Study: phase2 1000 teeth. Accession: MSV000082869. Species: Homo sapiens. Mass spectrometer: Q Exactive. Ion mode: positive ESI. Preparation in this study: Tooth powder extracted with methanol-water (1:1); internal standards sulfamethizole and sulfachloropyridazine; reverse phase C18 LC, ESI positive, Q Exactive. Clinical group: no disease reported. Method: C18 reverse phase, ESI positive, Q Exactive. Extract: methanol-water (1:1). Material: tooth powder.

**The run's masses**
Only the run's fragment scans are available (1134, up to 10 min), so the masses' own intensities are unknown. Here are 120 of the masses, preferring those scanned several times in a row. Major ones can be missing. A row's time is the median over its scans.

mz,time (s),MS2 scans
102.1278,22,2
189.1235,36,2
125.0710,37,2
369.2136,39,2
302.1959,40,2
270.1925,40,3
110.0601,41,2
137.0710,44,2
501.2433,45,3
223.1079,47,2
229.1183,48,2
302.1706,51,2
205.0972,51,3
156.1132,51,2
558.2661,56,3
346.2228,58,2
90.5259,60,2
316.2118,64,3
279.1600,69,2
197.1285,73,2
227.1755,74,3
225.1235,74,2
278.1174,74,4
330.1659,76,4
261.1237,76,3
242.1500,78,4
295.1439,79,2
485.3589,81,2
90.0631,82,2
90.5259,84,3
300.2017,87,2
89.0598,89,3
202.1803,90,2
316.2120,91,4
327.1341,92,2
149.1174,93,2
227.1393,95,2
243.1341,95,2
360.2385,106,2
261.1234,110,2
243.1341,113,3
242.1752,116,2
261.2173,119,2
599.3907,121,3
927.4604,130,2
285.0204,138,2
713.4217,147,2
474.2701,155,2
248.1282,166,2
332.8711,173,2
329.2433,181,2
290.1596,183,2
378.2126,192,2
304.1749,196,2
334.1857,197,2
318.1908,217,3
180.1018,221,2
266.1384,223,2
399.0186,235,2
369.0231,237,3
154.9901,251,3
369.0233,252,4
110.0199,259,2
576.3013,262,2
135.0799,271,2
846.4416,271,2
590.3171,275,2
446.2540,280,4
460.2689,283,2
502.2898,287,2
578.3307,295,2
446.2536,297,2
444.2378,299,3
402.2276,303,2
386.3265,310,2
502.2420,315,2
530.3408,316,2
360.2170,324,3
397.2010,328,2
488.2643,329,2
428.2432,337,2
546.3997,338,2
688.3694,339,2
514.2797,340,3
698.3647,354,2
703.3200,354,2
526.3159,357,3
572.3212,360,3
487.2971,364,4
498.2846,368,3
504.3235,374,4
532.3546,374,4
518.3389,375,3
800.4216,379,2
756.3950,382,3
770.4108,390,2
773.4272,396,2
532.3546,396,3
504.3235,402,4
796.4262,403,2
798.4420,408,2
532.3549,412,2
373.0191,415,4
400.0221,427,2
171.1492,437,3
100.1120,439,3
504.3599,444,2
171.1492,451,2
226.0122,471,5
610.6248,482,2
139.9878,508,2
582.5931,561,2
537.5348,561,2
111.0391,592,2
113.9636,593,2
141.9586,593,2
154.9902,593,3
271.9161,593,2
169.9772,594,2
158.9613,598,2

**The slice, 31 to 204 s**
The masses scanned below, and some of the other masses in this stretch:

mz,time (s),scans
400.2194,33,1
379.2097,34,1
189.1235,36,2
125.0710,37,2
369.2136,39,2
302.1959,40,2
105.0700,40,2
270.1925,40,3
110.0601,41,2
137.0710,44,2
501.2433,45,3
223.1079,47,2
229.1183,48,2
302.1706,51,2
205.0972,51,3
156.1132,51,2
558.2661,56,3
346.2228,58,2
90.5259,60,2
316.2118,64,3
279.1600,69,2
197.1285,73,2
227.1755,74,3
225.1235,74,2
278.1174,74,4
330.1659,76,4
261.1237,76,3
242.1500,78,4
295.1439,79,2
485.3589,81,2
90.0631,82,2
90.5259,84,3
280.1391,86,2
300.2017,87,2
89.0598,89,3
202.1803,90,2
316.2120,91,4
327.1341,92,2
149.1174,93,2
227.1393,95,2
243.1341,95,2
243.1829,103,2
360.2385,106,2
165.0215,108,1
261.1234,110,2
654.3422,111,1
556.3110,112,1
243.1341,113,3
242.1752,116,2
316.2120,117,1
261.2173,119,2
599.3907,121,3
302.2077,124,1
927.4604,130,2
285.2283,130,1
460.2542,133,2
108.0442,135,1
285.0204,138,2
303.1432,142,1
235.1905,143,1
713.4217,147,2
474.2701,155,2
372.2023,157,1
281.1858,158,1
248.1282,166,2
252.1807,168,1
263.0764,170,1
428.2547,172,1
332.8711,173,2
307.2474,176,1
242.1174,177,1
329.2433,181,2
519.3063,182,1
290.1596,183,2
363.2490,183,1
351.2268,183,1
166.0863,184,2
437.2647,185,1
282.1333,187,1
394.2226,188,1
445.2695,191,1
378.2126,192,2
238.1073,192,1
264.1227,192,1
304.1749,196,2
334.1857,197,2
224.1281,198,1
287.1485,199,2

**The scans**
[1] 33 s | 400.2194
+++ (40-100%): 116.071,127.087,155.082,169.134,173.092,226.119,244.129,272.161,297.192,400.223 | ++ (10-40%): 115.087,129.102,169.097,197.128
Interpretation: Low-mass fragments fit 173.092 C7H13N2O3+, 169.134 C9H17N2O+, 169.097 C8H13N2O2+, 155.082 C7H11N2O2+, 129.102 C6H13N2O+, 127.087 C6H11N2O+, 116.071 C5H10NO2+, 115.087 C5H11N2O+. Tentative formulas, best first: C17H30N5O6+ 0.40.

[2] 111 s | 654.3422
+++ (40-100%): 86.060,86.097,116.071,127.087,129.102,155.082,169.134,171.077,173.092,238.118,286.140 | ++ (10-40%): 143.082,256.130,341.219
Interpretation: Low-mass fragments fit 173.092 C7H13N2O3+, 171.077 C7H11N2O3+, 169.134 C9H17N2O+, 155.082 C7H11N2O2+, 143.082 C6H11N2O2+, 127.087 C6H11N2O+, 116.071 C5H10NO2+, 86.097 C5H12N+, 86.060 C4H8NO+. Possible markers: 86.097 (leucine or isoleucine immonium).

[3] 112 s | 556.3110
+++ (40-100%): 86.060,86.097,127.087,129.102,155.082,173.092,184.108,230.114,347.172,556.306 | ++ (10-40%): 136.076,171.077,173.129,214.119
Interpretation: Low-mass fragments fit 173.129 C8H17N2O2+, 155.082 C7H11N2O2+, 136.076 C8H10NO+, 129.102 C6H13N2O+, 127.087 C6H11N2O+, 86.097 C5H12N+, 86.060 C4H8NO+. Possible markers: 136.076 (tyrosine immonium), 86.097 (leucine or isoleucine immonium).

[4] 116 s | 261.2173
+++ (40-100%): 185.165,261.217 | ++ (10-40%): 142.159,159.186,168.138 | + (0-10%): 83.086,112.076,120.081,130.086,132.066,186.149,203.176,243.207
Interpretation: Ion C13H29N2O3+, likely [M+H]+ of C13H28N2O3; structure open. Estimated probability 0.93.
Fragment ions: 83.086 = C6H11+; 112.076 = C6H10NO+; 120.081 = C8H10N+; 130.086 = C6H12NO2+; 132.066 = C5H10NO3+; 142.159 = C9H20N+; 159.186 = C9H23N2+; 168.138 = C10H18NO+; 185.165 = C10H21N2O+ (loss of C3H8O2); 186.149 = C10H20NO2+ (loss of C3H9NO); 203.176 = C10H23N2O2+ (loss of C3H6O); 243.207 = C13H27N2O2+ (loss of H2O); 261.217 = C13H29N2O3+ (precursor)

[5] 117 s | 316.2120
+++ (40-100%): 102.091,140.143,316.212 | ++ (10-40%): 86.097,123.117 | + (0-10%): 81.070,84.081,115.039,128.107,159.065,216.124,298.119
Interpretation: Ion C16H30NO5+, likely [M+H]+ of C16H29NO5; structure open. Estimated probability 0.99. Class: Fatty Acyls.
Fragment ions: 81.070 = C6H9+; 84.081 = C5H10N+; 86.097 = C5H12N+; 102.091 = C5H12NO+; 115.039 = C5H7O3+; 123.117 = C9H15+; 128.107 = C7H14NO+; 140.143 = C9H18N+; 159.065 = C7H11O4+; 216.124 = C10H18NO4+; 316.212 = C16H30NO5+ (precursor)
Candidates for C16H29NO5 [M+H]+, with the chance of each: COC(=O)CCC(=O)OCCN1C(C)(C)CC(O)CC1(C)C (0.50); C=C(CC(=O)OC)OOCCN1C(C)(C)CC(O)CC1(C)C (0.06); none of these (0.44)

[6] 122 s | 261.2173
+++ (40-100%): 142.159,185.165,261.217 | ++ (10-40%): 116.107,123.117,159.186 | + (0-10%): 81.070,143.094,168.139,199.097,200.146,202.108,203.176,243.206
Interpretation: Ion C13H29N2O3+, likely [M+H]+ of C13H28N2O3; structure open. Estimated probability 0.89.
Fragment ions: 81.070 = C6H9+; 116.107 = C6H14NO+; 123.117 = C9H15+; 142.159 = C9H20N+; 159.186 = C9H23N2+; 168.139 = C10H18NO+; 185.165 = C10H21N2O+ (loss of C3H8O2); 203.176 = C10H23N2O2+ (loss of C3H6O); 243.206 = C13H27N2O2+ (loss of H2O); 261.217 = C13H29N2O3+ (precursor)

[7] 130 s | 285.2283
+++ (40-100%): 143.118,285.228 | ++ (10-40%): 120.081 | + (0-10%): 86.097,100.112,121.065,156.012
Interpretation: Ion formula probably C14H29N4O2+. Estimated probability 0.80.
Fragment ions: 86.097 = C5H12N+; 100.112 = C6H14N+; 120.081 = C8H10N+; 121.065 = C8H9O+; 143.118 = C7H15N2O+; 285.228 = C14H29N4O2+ (precursor)

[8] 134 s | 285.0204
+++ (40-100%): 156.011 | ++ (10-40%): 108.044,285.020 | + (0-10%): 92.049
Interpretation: Putatively Sulfachloropyridazine (C10H9ClN4O2S, [M+H]+): Nc1ccc(S(=O)(=O)Nc2ccc(Cl)nn2)cc1. Class: Benzenoids > Benzene and substituted derivatives.
Fragment ions: 92.049 = C6H6N+ from *c1ccc(N)cc1; 108.044 = C6H6NO+; 156.011 = C6H6NO2S+ from *S(=O)(=O)c1ccc(N)cc1; 285.020 = C10H10ClN4O2S+ (precursor)

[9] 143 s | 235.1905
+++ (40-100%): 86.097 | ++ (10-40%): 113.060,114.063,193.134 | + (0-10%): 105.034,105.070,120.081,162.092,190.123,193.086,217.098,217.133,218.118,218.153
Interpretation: Low-mass fragments fit 120.081 C8H10N+, 86.097 C5H12N+. Possible markers: 86.097 (leucine or isoleucine immonium).

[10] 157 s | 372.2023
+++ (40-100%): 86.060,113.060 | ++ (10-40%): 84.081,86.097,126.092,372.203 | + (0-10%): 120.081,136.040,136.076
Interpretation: Tentative formulas, best first: C18H30NO7+ 0.67. Assuming C18H30NO7+: assigned ions: 136.076 C8H10NO+, 136.040 C7H6NO2+, 126.092 C7H12NO+, 120.081 C8H10N+, 113.060 C6H9O2+, 86.097 C5H12N+, 86.060 C4H8NO+, 84.081 C5H10N+.

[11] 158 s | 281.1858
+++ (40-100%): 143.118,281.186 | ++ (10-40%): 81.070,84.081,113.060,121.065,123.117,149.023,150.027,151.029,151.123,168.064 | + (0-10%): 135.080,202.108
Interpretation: Ion C15H25N2O3+, likely [M+H]+ of C15H24N2O3; structure open. Estimated probability 0.76.
Fragment ions: 81.070 = C6H9+; 84.081 = C5H10N+; 113.060 = C6H9O2+; 121.065 = C8H9O+; 123.117 = C9H15+; 135.080 = C9H11O+; 143.118 = C7H15N2O+; 149.023 = C8H5O3+; 151.123 = C9H15N2+; 281.186 = C15H25N2O3+ (precursor)

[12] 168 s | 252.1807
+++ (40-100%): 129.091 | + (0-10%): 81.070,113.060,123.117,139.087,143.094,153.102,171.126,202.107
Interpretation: Ion C11H26NO5+, likely [M+NH4]+ of C11H22O5; structure open. Estimated probability 0.94.
Fragment ions: 81.070 = C6H9+; 113.060 = C6H9O2+; 123.117 = C9H15+; 129.091 = C7H13O2+
Candidates for C11H22O5 [M+NH4]+, with the chance of each: 2-[2-(2-hydroxyethoxy)ethoxy]ethyl 2-methylbutanoate, CCC(C)C(=O)OCCOCCOCCO (0.21); CC(C)CC(=O)OCCOCCOCCO (in silico) (0.08); 2-[2-(2-hydroxyethoxy)ethoxy]ethyl pentanoate, CCCCC(=O)OCCOCCOCCO (0.07); none of these (0.64)

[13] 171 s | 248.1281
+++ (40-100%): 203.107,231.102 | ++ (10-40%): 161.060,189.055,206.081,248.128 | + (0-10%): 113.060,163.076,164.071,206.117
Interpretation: Composition C14H18NO3+; not identified further. Estimated probability 1.00.
Fragment ions: 113.060 = C6H9O2+; 161.060 = C10H9O2+ (loss of C4H9NO); 163.076 = C10H11O2+ (loss of C4H7NO); 164.071 = C9H10NO2+ (loss of C5H8O); 189.055 = C11H9O3+ (loss of C3H9N); 203.107 = C13H15O2+ (loss of CH3NO); 206.081 = C11H12NO3+ (loss of C3H6); 206.117 = C12H16NO2+ (loss of C2H2O); 231.102 = C14H15O3+ (loss of NH3); 248.128 = C14H18NO3+ (precursor)

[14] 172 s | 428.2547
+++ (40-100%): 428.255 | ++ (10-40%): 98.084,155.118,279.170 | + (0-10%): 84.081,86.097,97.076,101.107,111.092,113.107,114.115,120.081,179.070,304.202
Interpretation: [M+H]+ of Ranolazine (C24H33N3O4); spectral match. COc1ccccc1OCC(O)CN1CCN(CC(O)=Nc2c(C)cccc2C)CC1. Belongs to Phenol ethers.
Fragment ions: 97.076 = C5H9N2+; 101.107 = C5H13N2+; 111.092 = C6H11N2+; 113.107 = C6H13N2+; 155.118 = C8H15N2O+; 179.070 = C10H11O3+; 279.170 = C15H23N2O3+ from *CN1CCN(CC(O)COc2ccccc2OC)CC1; 304.202 = C17H26N3O2+ from *CC(O)CN1CCN(CC(O)=Nc2c(C)cccc2C)CC1; 428.255 = C24H34N3O4+ (precursor)

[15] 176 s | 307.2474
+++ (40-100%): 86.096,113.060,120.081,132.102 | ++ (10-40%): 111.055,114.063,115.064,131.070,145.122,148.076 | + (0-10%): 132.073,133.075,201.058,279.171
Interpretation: Low-mass fragments fit 120.081 C8H10N+, 111.055 C5H7N2O+, 86.096 C5H12N+. Possible markers: 120.081 (phenylalanine immonium), 86.096 (leucine or isoleucine immonium).

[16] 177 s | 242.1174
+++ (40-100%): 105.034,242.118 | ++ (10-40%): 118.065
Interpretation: Ion C15H16NO2+, likely [M+H]+ of C15H15NO2; structure open. Estimated probability 0.91.
Fragment ions: 105.034 = C7H5O+; 118.065 = C8H8N+; 242.118 = C15H16NO2+ (precursor)
Candidates for C15H15NO2 [M+H]+, with the chance of each: N-(3-methoxy-2-methylphenyl)benzamide, COc1cccc(NC(=O)c2ccccc2)c1C (0.04); N-(4-ethoxyphenyl)benzamide, CCOc1ccc(NC(=O)c2ccccc2)cc1 (0.04); CCN(C(=O)c1ccccc1)c1ccccc1O (in silico) (0.03); none of these (0.89)

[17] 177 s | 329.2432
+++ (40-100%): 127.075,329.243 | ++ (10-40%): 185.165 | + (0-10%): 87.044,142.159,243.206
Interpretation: Ion formula probably C17H33N2O4+. Estimated probability 0.85.
Fragment ions: 87.044 = C4H7O2+; 127.075 = C7H11O2+; 142.159 = C9H20N+; 185.165 = C10H21N2O+; 243.206 = C13H27N2O2+ (loss of C4H6O2); 329.243 = C17H33N2O4+ (precursor)

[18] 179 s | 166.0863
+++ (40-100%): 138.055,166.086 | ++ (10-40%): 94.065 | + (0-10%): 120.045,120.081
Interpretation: Composition C9H12NO2+; not identified further. Estimated probability 1.00.
Fragment ions: 94.065 = C6H8N+ (loss of C3H4O2); 120.045 = C7H6NO+ (loss of C2H6O); 120.081 = C8H10N+ (loss of CH2O2); 138.055 = C7H8NO2+ (loss of C2H4); 166.086 = C9H12NO2+ (precursor)

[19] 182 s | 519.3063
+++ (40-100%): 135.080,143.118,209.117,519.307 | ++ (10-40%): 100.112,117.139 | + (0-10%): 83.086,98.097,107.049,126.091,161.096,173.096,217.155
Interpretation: Ion C28H43N2O7+, likely [M+H]+ of C28H42N2O7; structure open. Estimated probability 0.98. Class: Benzene and substituted derivatives.
Fragment ions: 83.086 = C6H11+; 98.097 = C6H12N+; 100.112 = C6H14N+; 107.049 = C7H7O+; 117.139 = C6H17N2+; 126.091 = C7H12NO+; 135.080 = C9H11O+; 143.118 = C7H15N2O+; 161.096 = C11H13O+; 173.096 = C12H13O+; 209.117 = C12H17O3+; 217.155 = C10H21N2O3+; 519.307 = C28H43N2O7+ (precursor)
Candidates for C28H42N2O7 [M+H]+, with the chance of each: CC(C)(c1ccc(OCC(O)CO)cc1)c1ccc(OCC(O)COC(=O)NCCCCCCN)cc1 (in silico) (0.22); none of these (0.78)

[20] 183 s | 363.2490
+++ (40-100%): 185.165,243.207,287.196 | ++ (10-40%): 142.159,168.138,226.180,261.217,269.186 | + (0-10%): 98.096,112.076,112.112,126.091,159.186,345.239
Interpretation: Ion C17H35N2O6+, likely [M+H]+ of C17H34N2O6; structure open. Estimated probability 0.98.
Fragment ions: 98.096 = C6H12N+; 112.076 = C6H10NO+; 112.112 = C7H14N+; 126.091 = C7H12NO+; 142.159 = C9H20N+; 159.186 = C9H23N2+; 168.138 = C10H18NO+; 185.165 = C10H21N2O+; 226.180 = C13H24NO2+; 243.207 = C13H27N2O2+; 261.217 = C13H29N2O3+; 269.186 = C14H25N2O3+; 287.196 = C14H27N2O4+ (loss of C3H8O2); 345.239 = C17H33N2O5+ (loss of H2O)
Candidates for C17H34N2O6 [M+H]+, with the chance of each: O=C(NCCCCCCCCCNC(=O)OCCCO)OCCCO (in silico) (0.15); none of these (0.85)

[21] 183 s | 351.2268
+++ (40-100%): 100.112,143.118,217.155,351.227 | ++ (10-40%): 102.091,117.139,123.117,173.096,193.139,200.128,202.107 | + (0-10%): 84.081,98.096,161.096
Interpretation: Ion C19H31N2O4+, likely [M+H]+ of C19H30N2O4; structure open. Estimated probability 0.97.
Fragment ions: 84.081 = C5H10N+; 98.096 = C6H12N+; 100.112 = C6H14N+; 102.091 = C5H12NO+; 117.139 = C6H17N2+; 123.117 = C9H15+; 143.118 = C7H15N2O+; 161.096 = C11H13O+; 173.096 = C12H13O+; 200.128 = C10H18NO3+; 202.107 = C9H16NO4+; 217.155 = C10H21N2O3+; 351.227 = C19H31N2O4+ (precursor)

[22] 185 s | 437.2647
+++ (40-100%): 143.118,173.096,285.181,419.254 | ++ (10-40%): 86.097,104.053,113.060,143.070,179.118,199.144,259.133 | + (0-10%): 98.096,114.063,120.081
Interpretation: Ion formula probably C23H37N2O6+. Estimated probability 0.84.
Fragment ions: 86.097 = C5H12N+; 98.096 = C6H12N+; 113.060 = C6H9O2+; 120.081 = C8H10N+; 143.070 = C7H11O3+; 143.118 = C7H15N2O+; 173.096 = C12H13O+; 179.118 = C10H15N2O+; 199.144 = C10H19N2O2+; 259.133 = C16H19O3+; 285.181 = C14H25N2O4+; 419.254 = C23H35N2O5+ (loss of H2O)

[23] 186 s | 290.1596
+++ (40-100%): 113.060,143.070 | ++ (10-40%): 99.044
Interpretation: Composition C13H24NO6+; not identified further. Estimated probability 0.95.
Fragment ions: 99.044 = C5H7O2+; 113.060 = C6H9O2+; 143.070 = C7H11O3+

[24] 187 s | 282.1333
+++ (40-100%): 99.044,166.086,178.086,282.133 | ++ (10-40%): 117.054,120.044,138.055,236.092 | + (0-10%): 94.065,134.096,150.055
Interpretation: Composition C14H20NO5+; not identified further. Estimated probability 0.95. Class: Benzene and substituted derivatives.
Fragment ions: 94.065 = C6H8N+; 99.044 = C5H7O2+; 117.054 = C5H9O3+; 120.044 = C7H6NO+; 134.096 = C9H12N+; 138.055 = C7H8NO2+; 150.055 = C8H8NO2+; 166.086 = C9H12NO2+; 178.086 = C10H12NO2+; 236.092 = C12H14NO4+ (loss of C2H6O); 282.133 = C14H20NO5+ (precursor)

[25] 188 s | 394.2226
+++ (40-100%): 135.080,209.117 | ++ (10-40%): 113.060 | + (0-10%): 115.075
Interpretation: [M+NH4]+ of C21H28O6: Bisphenol A bis(2,3-dihydroxypropyl) ether, CC(C)(c1ccc(OCC(O)CO)cc1)c1ccc(OCC(O)CO)cc1. Estimated probability 0.91. Class: Benzene and substituted derivatives.
Fragment ions: 113.060 = C6H9O2+; 115.075 = C6H11O2+; 135.080 = C9H11O+; 209.117 = C12H17O3+ from *C(C)(C)c1ccc(OCC(O)CO)cc1
Candidates for C21H28O6 [M+NH4]+, with the chance of each: Bisphenol A bis(2,3-dihydroxypropyl) ether, CC(C)(c1ccc(OCC(O)CO)cc1)c1ccc(OCC(O)CO)cc1 (0.91); none of these (0.09)

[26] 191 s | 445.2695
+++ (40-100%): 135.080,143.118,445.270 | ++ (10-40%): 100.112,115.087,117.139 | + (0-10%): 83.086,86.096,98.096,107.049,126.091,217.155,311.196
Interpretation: Ion C25H37N2O5+, likely [M+H]+ of C25H36N2O5; structure open. Estimated probability 0.98. Class: Benzene and substituted derivatives.
Fragment ions: 83.086 = C6H11+; 86.096 = C5H12N+; 98.096 = C6H12N+; 100.112 = C6H14N+; 107.049 = C7H7O+; 115.087 = C5H11N2O+; 117.139 = C6H17N2+; 126.091 = C7H12NO+; 135.080 = C9H11O+; 143.118 = C7H15N2O+; 217.155 = C10H21N2O3+; 311.196 = C16H27N2O4+; 445.270 = C25H37N2O5+ (precursor)
Candidates for C25H36N2O5 [M+H]+, with the chance of each: CC(C)(c1ccc(O)cc1)c1ccc(OCC(O)COC(=O)NCCCCCCN)cc1 (in silico) (0.21); none of these (0.79)

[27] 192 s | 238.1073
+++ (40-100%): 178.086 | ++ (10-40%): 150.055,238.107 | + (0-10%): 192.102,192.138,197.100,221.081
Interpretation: Ion C12H16NO4+, likely [M+H]+ of C12H15NO4; structure open. Estimated probability 0.96.
Fragment ions: 150.055 = C8H8NO2+ (loss of C4H8O2); 178.086 = C10H12NO2+ (loss of C2H4O2); 192.102 = C11H14NO2+ (loss of CH2O2); 221.081 = C12H13O4+ (loss of NH3); 238.107 = C12H16NO4+ (precursor)

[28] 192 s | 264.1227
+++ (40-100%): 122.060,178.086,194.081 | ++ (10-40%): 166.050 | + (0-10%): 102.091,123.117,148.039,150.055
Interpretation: Composition C14H18NO4+; not identified further. Estimated probability 0.99.
Fragment ions: 102.091 = C5H12NO+; 122.060 = C7H8NO+; 123.117 = C9H15+; 148.039 = C8H6NO2+; 150.055 = C8H8NO2+; 166.050 = C8H8NO3+ (loss of C6H10O); 178.086 = C10H12NO2+ (loss of C4H6O2); 194.081 = C10H12NO3+ (loss of C4H6O)

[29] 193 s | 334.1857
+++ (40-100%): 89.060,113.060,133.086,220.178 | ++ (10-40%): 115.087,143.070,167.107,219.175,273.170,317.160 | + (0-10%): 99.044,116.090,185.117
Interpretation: Composition C15H28NO7+; not identified further. Estimated probability 0.93.
Fragment ions: 89.060 = C4H9O2+; 99.044 = C5H7O2+; 113.060 = C6H9O2+; 133.086 = C6H13O3+; 143.070 = C7H11O3+; 167.107 = C10H15O2+; 185.117 = C10H17O3+; 273.170 = C14H25O5+ (loss of CH3NO2); 317.160 = C15H25O7+ (loss of NH3)

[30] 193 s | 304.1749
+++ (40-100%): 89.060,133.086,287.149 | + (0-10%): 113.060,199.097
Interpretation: Ion C14H26NO6+, likely [M+NH4]+ of C14H22O6; structure open. Estimated probability 0.90.
Fragment ions: 89.060 = C4H9O2+; 113.060 = C6H9O2+; 133.086 = C6H13O3+; 199.097 = C10H15O4+; 287.149 = C14H23O6+ (loss of NH3)

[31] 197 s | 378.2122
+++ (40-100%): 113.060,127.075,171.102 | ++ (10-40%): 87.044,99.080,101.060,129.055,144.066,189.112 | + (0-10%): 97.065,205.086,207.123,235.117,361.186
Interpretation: Composition C17H32NO8+; not identified further. Estimated probability 0.98.
Fragment ions: 87.044 = C4H7O2+; 97.065 = C6H9O+; 99.080 = C6H11O+; 101.060 = C5H9O2+; 113.060 = C6H9O2+; 127.075 = C7H11O2+; 129.055 = C6H9O3+; 171.102 = C9H15O3+; 189.112 = C9H17O4+; 205.086 = C12H13O3+; 207.123 = C9H19O5+; 235.117 = C10H19O6+; 361.186 = C17H29O8+ (loss of NH3)

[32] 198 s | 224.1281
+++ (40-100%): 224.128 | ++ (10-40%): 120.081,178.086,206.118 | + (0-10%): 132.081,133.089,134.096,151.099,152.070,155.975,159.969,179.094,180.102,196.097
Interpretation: Composition C12H18NO3+; not identified further. Estimated probability 1.00. Class: Benzene and substituted derivatives.
Fragment ions: 120.081 = C8H10N+; 132.081 = C9H10N+ (loss of C3H8O3); 134.096 = C9H12N+ (loss of C3H6O3); 151.099 = C9H13NO+•; 152.070 = C8H10NO2+ (loss of C4H8O); 178.086 = C10H12NO2+ (loss of C2H6O); 179.094 = C10H13NO2+•; 180.102 = C10H14NO2+ (loss of C2H4O); 196.097 = C10H14NO3+ (loss of C2H4); 206.118 = C12H16NO2+ (loss of H2O); 224.128 = C12H18NO3+ (precursor)

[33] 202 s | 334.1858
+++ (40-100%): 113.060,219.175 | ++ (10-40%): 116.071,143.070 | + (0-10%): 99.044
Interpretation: Ion C15H28NO7+, likely [M+NH4]+ of C15H24O7; structure open. Estimated probability 0.99. Class: Carboxylic acids and derivatives.
Fragment ions: 99.044 = C5H7O2+; 113.060 = C6H9O2+; 143.070 = C7H11O3+
Candidates for C15H24O7 [M+NH4]+, with the chance of each: C=CC(=O)OCCOCCOCCOCCOC(=O)C(=C)C (0.15); none of these (0.85)

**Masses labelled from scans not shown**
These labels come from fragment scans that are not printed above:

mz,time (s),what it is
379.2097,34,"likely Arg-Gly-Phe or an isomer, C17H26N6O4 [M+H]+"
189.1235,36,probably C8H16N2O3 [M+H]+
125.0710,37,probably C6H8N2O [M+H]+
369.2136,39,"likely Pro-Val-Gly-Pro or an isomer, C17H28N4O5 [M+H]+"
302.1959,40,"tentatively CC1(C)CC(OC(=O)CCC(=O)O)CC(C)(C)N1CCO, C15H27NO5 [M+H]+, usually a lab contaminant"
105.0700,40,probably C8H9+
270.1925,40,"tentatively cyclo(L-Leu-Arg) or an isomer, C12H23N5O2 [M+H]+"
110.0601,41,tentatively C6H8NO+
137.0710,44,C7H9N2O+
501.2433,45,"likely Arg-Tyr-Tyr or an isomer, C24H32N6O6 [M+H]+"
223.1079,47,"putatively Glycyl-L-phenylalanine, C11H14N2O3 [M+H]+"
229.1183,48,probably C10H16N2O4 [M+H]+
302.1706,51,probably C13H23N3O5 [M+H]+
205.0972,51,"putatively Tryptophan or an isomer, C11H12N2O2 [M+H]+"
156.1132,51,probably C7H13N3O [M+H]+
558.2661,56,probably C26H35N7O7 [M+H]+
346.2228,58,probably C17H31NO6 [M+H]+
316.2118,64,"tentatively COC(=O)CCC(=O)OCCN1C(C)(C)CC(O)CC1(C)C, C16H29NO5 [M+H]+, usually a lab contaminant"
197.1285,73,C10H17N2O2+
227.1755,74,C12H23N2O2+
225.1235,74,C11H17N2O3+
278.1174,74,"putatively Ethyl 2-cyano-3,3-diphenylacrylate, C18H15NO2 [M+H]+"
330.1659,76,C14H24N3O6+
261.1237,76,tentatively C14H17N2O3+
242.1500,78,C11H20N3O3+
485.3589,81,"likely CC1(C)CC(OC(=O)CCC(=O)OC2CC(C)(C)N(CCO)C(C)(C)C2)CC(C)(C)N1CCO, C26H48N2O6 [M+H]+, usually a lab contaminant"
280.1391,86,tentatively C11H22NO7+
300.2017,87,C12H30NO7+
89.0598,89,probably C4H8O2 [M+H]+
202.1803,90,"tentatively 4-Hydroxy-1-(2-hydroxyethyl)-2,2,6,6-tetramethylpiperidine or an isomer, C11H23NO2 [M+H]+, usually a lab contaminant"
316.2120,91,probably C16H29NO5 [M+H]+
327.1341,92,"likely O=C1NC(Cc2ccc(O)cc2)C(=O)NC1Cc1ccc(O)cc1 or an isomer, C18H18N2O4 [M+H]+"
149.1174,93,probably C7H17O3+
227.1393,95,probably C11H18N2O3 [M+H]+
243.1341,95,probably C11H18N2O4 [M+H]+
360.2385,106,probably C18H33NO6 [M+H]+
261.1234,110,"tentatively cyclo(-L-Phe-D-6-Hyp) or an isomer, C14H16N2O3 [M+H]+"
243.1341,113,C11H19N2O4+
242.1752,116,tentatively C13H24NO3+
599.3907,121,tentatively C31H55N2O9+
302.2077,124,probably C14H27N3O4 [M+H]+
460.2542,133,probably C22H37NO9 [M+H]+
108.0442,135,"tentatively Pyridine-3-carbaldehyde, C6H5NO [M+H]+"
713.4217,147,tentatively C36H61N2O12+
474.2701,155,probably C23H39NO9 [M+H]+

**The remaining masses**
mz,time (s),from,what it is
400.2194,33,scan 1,unlabelled
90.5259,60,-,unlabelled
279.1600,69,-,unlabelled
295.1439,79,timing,"probably [M+NH4]+ of the molecule that gives 278.1174 (putatively Ethyl 2-cyano-3,3-diphenylacrylate)"
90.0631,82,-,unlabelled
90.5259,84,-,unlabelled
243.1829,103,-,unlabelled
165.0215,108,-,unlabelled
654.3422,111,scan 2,unlabelled
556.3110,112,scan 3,unlabelled
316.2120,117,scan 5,probably C16H29NO5 [M+H]+
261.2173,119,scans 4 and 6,probably C13H28N2O3 [M+H]+
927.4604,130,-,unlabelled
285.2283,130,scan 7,tentatively C14H29N4O2+
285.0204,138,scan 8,"putatively Sulfachloropyridazine, C10H9ClN4O2S [M+H]+, often an added standard"
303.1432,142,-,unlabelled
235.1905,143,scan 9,unlabelled
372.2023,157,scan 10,unlabelled
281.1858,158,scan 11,probably C15H24N2O3 [M+H]+
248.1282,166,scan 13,C14H18NO3+
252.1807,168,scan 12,probably C11H22O5 [M+NH4]+
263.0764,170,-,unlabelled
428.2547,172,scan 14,"putatively Ranolazine, C24H33N3O4 [M+H]+"
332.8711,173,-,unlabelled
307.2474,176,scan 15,unlabelled
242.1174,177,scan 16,probably C15H15NO2 [M+H]+
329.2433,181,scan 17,tentatively C17H33N2O4+
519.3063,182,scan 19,probably C28H42N2O7 [M+H]+
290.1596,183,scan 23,C13H24NO6+
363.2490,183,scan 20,probably C17H34N2O6 [M+H]+
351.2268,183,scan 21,probably C19H30N2O4 [M+H]+
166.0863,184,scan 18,C9H12NO2+
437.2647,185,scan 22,tentatively C23H37N2O6+
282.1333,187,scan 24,C14H20NO5+
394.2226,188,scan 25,"Bisphenol A bis(2,3-dihydroxypropyl) ether, C21H28O6 [M+NH4]+, usually a lab contaminant"
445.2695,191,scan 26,probably C25H36N2O5 [M+H]+
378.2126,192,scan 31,C17H32NO8+
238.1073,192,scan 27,probably C12H15NO4 [M+H]+
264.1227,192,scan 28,C14H18NO4+
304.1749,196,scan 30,probably C14H22O6 [M+NH4]+
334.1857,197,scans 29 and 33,probably C15H24O7 [M+NH4]+
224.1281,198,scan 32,C12H18NO3+
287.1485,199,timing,probably [M+H]+ of the molecule that gives 304.1749 (C14H22O6)

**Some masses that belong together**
- At 74 s, 2 masses probably come from one molecule, putatively Ethyl 2-cyano-3,3-diphenylacrylate (C18H15NO2): 278.1174 [M+H]+ and 295.1439 [M+NH4]+.
- At 196 s, 2 masses probably come from one molecule, C14H22O6: 304.1749 [M+NH4]+ and 287.1485 [M+H]+.